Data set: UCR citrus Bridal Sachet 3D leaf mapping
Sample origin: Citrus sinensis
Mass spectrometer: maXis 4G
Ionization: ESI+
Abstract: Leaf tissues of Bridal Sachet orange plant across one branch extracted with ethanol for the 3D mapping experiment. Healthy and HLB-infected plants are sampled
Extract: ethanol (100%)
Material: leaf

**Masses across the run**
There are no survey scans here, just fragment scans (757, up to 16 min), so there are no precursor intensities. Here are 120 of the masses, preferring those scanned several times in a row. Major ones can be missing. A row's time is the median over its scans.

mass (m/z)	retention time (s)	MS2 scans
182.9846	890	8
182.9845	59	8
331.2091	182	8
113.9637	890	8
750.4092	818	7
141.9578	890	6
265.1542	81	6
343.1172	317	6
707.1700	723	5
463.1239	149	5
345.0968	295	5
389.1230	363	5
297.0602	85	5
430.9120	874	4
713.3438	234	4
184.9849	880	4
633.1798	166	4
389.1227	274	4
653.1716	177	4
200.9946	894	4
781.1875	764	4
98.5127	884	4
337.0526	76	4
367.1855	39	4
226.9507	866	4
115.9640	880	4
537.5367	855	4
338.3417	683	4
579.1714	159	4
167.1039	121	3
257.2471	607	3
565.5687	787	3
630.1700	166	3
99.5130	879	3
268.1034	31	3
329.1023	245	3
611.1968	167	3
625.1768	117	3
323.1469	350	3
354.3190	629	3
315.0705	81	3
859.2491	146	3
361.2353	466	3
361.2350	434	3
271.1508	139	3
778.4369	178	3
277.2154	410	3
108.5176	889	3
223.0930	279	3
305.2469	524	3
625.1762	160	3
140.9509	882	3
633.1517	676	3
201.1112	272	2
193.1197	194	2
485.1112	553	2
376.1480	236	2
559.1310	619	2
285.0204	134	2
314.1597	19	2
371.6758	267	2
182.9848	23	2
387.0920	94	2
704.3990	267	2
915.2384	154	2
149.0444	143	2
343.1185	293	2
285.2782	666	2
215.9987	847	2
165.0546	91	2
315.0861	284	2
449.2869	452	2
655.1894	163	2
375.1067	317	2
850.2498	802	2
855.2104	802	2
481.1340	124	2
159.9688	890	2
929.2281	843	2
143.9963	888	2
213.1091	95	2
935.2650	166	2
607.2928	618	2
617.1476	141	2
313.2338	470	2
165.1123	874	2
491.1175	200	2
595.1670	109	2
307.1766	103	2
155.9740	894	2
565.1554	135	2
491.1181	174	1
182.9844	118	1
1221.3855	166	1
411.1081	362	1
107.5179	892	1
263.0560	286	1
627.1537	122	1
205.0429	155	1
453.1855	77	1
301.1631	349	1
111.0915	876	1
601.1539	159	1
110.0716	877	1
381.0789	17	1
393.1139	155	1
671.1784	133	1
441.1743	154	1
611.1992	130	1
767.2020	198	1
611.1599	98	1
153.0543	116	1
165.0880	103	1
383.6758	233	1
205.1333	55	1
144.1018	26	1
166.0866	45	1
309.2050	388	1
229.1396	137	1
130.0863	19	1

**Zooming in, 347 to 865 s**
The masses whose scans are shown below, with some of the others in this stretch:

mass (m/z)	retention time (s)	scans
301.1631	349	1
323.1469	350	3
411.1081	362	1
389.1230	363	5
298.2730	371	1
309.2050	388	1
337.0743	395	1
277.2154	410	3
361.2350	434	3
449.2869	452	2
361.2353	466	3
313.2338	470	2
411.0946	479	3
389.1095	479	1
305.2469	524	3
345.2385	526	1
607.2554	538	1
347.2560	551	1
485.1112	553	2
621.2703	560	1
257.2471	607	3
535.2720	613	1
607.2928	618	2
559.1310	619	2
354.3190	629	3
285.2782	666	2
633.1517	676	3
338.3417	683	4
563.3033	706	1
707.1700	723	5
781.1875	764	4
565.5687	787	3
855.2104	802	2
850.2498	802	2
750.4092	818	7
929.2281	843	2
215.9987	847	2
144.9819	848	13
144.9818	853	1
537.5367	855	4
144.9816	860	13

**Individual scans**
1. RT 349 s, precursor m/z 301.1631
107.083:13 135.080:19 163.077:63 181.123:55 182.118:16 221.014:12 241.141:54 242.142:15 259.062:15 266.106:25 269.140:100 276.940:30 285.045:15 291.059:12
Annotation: Likely formula C15H24O6 ([M+H]+, ion C15H25O6+). A better scan would help confirm this. Estimated probability 0.91.
Peak formulas, by exact mass:
  135.080: C9H11O+ loss of C6H14O5
  181.123: C11H17O2+ loss of C4H8O4
  241.141: C13H21O4+ loss of C2H4O2
  269.140: C14H21O5+ loss of CH4O

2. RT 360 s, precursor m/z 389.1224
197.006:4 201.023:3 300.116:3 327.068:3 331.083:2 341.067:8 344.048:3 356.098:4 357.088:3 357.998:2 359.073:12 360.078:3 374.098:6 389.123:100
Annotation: Likely formula C20H20O8 ([M+H]+, ion C20H21O8+).

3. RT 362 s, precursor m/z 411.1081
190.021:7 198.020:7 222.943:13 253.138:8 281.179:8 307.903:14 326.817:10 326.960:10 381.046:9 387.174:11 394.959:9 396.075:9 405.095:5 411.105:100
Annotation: Appears at about the same time as scan 2, and the two masses fit one molecule, C20H20O8, as [M+H]+ there and [M+Na]+ here. So this ion is probably C20H20NaO8+.

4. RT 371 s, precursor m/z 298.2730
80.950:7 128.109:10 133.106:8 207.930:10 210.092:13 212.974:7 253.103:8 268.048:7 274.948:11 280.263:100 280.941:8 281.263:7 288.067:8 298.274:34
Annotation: Best ion formula, uncertain: C18H36NO2+. Estimated probability 0.86.
Structure candidates for C18H35NO2 [M+H]+, most likely first:
  Cassine, CC(=O)CCCCCCCCCCC1CCC(O)C(C)N1: 13%
  not listed: 87%
Peak formulas, by exact mass:
  280.263: C18H34NO+ loss of H2O
  298.274: precursor

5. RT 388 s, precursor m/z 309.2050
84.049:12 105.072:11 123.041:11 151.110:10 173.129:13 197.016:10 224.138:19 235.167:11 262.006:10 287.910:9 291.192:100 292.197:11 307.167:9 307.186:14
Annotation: Likely formula C18H28O4 ([M+H]+, ion C18H29O4+). A better scan would help confirm this. Estimated probability 0.75.
Peak formulas, by exact mass:
  151.110: C10H15O+ loss of C8H14O3
  235.167: C15H23O2+ loss of C3H6O2
  291.192: C18H27O3+ loss of H2O

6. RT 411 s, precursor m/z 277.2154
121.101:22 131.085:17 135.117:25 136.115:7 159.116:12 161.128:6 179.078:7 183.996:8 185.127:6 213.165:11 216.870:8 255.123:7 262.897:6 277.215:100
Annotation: Best ion formula, uncertain: C18H29O2+.

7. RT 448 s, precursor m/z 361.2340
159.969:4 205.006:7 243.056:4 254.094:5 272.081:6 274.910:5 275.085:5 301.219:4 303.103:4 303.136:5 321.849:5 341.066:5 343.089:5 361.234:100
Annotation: Ion formula C20H34NaO4+; adduct and structure open. Another ion of the same compound would help confirm this.

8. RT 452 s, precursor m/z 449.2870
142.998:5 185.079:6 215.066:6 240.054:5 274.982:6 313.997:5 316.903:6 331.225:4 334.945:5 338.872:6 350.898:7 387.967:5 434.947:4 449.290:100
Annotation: Best ion formula, uncertain: C24H42NaO6+. Another ion of the same compound would help confirm this.

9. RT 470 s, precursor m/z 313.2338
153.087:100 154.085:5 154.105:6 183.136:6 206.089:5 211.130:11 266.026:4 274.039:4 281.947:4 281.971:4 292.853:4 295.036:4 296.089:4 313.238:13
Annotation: [M+Na]+ of C16H34O4; best candidate, uncertain: Luperox 101, CC(C)(C)OOC(C)(C)CCC(C)(C)OOC(C)(C)C. Another ion of the same compound would help confirm this. Estimated probability 0.61.
Peak formulas, by exact mass:
  153.087: C7H14NaO2+ loss of C9H20O2
  183.136: C9H20NaO2+ loss of C7H14O2
  211.130: C10H20NaO3+ loss of C6H14O

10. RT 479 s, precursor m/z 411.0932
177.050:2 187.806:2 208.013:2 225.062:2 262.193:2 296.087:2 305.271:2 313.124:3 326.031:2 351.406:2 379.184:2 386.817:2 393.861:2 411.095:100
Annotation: Best ion formula, uncertain: C20H15F3N2NaO3+. Another ion of the same compound would help confirm this.

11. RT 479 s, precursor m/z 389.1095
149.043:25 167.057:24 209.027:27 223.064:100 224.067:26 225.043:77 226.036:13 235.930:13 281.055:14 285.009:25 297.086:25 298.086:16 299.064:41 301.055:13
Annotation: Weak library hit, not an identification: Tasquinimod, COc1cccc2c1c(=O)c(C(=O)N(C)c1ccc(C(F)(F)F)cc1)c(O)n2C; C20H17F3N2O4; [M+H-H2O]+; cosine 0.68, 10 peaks.

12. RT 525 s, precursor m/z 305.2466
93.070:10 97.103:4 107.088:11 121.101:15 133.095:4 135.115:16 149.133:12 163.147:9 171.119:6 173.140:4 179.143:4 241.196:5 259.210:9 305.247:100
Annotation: Ion formula C20H33O2+; adduct and structure open.

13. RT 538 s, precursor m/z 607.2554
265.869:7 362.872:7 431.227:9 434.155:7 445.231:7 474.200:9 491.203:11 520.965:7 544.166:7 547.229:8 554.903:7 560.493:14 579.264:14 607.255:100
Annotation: Best ion formula, uncertain: C35H35N4O6+. A better scan would help confirm this.

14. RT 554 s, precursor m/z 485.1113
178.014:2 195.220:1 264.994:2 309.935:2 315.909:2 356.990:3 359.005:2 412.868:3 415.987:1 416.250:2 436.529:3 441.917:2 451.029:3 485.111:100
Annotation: Best ion formula, uncertain: C23H21F3N2NaO3S+. Another ion of the same compound would help confirm this.

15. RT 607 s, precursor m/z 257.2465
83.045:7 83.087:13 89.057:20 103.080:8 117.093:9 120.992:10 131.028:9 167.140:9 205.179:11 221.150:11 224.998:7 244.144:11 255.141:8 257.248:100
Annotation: Ion formula C16H33O2+; adduct and structure open. A better scan would help confirm this.

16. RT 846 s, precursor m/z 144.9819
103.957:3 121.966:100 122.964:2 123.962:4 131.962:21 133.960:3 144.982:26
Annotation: Likely inorganic or metal-containing ion. Estimated probability 0.80.

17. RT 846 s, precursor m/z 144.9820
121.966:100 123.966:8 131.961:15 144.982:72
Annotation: Likely inorganic or metal-containing ion. Estimated probability 0.80.

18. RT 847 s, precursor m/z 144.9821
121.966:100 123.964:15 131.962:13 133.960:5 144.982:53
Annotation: Likely inorganic or metal-containing ion. Estimated probability 0.80.

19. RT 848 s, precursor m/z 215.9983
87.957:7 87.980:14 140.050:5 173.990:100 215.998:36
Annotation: Likely inorganic or metal-containing ion. A better scan would help confirm this. Estimated probability 0.78.

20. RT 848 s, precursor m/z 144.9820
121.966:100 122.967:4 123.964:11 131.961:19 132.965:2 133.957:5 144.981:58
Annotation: Likely inorganic or metal-containing ion. Estimated probability 0.80.

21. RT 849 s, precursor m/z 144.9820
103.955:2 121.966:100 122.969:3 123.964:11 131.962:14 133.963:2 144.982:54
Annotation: Likely inorganic or metal-containing ion. Estimated probability 0.80.

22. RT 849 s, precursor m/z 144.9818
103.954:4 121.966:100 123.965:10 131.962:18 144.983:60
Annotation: Likely inorganic or metal-containing ion. Estimated probability 0.80.

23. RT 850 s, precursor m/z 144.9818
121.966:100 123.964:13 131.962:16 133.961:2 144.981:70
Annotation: Likely inorganic or metal-containing ion. Estimated probability 0.80.

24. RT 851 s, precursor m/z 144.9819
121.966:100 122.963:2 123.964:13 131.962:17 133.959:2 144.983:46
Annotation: Likely inorganic or metal-containing ion. Estimated probability 0.80.

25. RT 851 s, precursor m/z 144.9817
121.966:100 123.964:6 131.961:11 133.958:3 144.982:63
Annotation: Likely inorganic or metal-containing ion. Estimated probability 0.80.

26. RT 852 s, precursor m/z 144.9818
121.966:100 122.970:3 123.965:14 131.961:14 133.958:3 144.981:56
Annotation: Likely inorganic or metal-containing ion. Estimated probability 0.80.

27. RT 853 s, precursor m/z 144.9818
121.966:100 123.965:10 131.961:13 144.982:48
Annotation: Likely inorganic or metal-containing ion. Estimated probability 0.80.

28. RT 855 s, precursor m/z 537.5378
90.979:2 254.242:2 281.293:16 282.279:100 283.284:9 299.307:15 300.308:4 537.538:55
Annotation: Tentatively N-[2-(hexadecanoylamino)ethyl]hexadecanamide, CCCCCCCCCCCCCCCC(=O)NCCNC(=O)CCCCCCCCCCCCCCC or a related isomer (C34H68N2O2, [M+H]+). Estimated probability 0.67.
Peak formulas, by exact mass:
  281.293: C18H37N2+
  282.279: C18H36NO+
  299.307: C18H39N2O+
  537.538: precursor

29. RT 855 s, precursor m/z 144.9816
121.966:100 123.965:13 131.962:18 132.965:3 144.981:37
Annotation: Likely inorganic or metal-containing ion. Estimated probability 0.80.

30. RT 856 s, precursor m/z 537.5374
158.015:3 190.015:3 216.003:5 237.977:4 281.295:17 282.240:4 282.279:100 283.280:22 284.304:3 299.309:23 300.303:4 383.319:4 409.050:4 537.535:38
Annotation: Tentatively N-[2-(hexadecanoylamino)ethyl]hexadecanamide, CCCCCCCCCCCCCCCC(=O)NCCNC(=O)CCCCCCCCCCCCCCC or a related isomer (C34H68N2O2, [M+H]+). Estimated probability 0.59. Likely class: Fatty Acyls. A better scan would help confirm this.
Peak formulas, by exact mass:
  281.295: C18H37N2+
  282.279: C18H36NO+
  537.535: precursor

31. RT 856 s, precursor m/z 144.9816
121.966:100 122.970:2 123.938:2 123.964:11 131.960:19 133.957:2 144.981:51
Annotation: Likely inorganic or metal-containing ion. Estimated probability 0.80.

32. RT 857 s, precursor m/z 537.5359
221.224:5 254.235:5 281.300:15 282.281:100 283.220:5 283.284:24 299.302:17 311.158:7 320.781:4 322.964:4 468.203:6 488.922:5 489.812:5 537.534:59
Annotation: Tentatively N-[2-(hexadecanoylamino)ethyl]hexadecanamide, CCCCCCCCCCCCCCCC(=O)NCCNC(=O)CCCCCCCCCCCCCCC or a related isomer (C34H68N2O2, [M+H]+). Estimated probability 0.68. Likely class: Fatty Acyls.
Peak formulas, by exact mass:
  221.224: C16H29+
  282.281: C18H36NO+
  299.302: C18H39N2O+
  537.534: precursor

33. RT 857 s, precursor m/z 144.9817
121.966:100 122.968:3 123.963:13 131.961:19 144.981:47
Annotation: Likely inorganic or metal-containing ion. Estimated probability 0.80.

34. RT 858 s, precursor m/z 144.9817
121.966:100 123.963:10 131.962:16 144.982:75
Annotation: Likely inorganic or metal-containing ion. Estimated probability 0.80.

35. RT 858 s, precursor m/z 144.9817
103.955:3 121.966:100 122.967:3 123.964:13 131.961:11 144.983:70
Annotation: Likely inorganic or metal-containing ion. Estimated probability 0.80.

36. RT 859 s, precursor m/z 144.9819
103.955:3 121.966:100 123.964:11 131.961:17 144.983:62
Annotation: Likely inorganic or metal-containing ion. Estimated probability 0.80.

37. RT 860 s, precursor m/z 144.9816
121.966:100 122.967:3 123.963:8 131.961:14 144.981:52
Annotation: Likely inorganic or metal-containing ion. Estimated probability 0.80.

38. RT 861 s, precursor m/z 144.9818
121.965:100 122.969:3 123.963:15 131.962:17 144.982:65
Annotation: Likely inorganic or metal-containing ion. Estimated probability 0.80.

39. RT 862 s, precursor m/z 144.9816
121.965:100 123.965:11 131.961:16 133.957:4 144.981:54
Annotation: Likely inorganic or metal-containing ion. Estimated probability 0.80.

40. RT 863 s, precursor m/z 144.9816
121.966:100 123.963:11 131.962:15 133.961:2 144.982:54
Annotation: Likely inorganic or metal-containing ion. Estimated probability 0.80.

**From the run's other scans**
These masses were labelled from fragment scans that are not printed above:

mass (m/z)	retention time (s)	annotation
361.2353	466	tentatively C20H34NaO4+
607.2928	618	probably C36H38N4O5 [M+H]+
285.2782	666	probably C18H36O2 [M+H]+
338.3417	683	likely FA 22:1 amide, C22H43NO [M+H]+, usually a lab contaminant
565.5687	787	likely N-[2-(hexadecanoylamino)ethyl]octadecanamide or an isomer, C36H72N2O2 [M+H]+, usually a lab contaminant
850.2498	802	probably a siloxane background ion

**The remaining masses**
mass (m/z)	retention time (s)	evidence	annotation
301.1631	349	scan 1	probably C15H24O6 [M+H]+
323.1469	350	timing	probably [M+Na]+ of the molecule that gives 301.1631 (C15H24O6)
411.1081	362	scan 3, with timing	probably [M+Na]+ of the molecule that gives 389.1230 (C20H20O8)
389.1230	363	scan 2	probably C20H20O8 [M+H]+
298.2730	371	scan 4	tentatively C18H36NO2+
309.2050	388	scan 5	probably C18H28O4 [M+H]+
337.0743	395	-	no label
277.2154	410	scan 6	tentatively C18H29O2+
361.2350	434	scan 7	probably C20H34NaO4+
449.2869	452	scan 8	tentatively C24H42NaO6+
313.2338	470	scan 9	tentatively Luperox 101, C16H34O4 [M+Na]+, usually a lab contaminant
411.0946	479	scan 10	tentatively C20H15F3N2NaO3+
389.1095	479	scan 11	no label
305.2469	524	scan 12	probably C20H33O2+
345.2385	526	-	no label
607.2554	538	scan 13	tentatively C35H35N4O6+
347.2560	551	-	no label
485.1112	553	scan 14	tentatively C23H21F3N2NaO3S+
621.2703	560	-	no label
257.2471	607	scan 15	probably C16H33O2+
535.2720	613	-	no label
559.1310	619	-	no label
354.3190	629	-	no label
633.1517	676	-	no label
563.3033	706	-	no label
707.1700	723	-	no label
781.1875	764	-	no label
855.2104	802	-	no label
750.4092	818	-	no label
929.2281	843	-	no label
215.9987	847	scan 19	probably an inorganic or metal-containing ion
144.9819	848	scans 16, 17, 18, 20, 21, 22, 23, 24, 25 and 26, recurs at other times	probably an inorganic or metal-containing ion (perhaps background, or a peak's tail)
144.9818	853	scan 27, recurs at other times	probably an inorganic or metal-containing ion (perhaps background, or a peak's tail)
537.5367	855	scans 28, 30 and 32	tentatively N-[2-(hexadecanoylamino)ethyl]hexadecanamide or an isomer, C34H68N2O2 [M+H]+, usually a lab contaminant
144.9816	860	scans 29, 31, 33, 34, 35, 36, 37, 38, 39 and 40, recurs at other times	probably an inorganic or metal-containing ion (perhaps background, or a peak's tail)

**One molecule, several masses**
- At 349 s, 2 masses probably come from one molecule, C15H24O6: 301.1631 [M+H]+ and 323.1469 [M+Na]+.
- At 363 s, 2 masses probably come from one molecule, C20H20O8: 389.1230 [M+H]+ and 411.1081 [M+Na]+.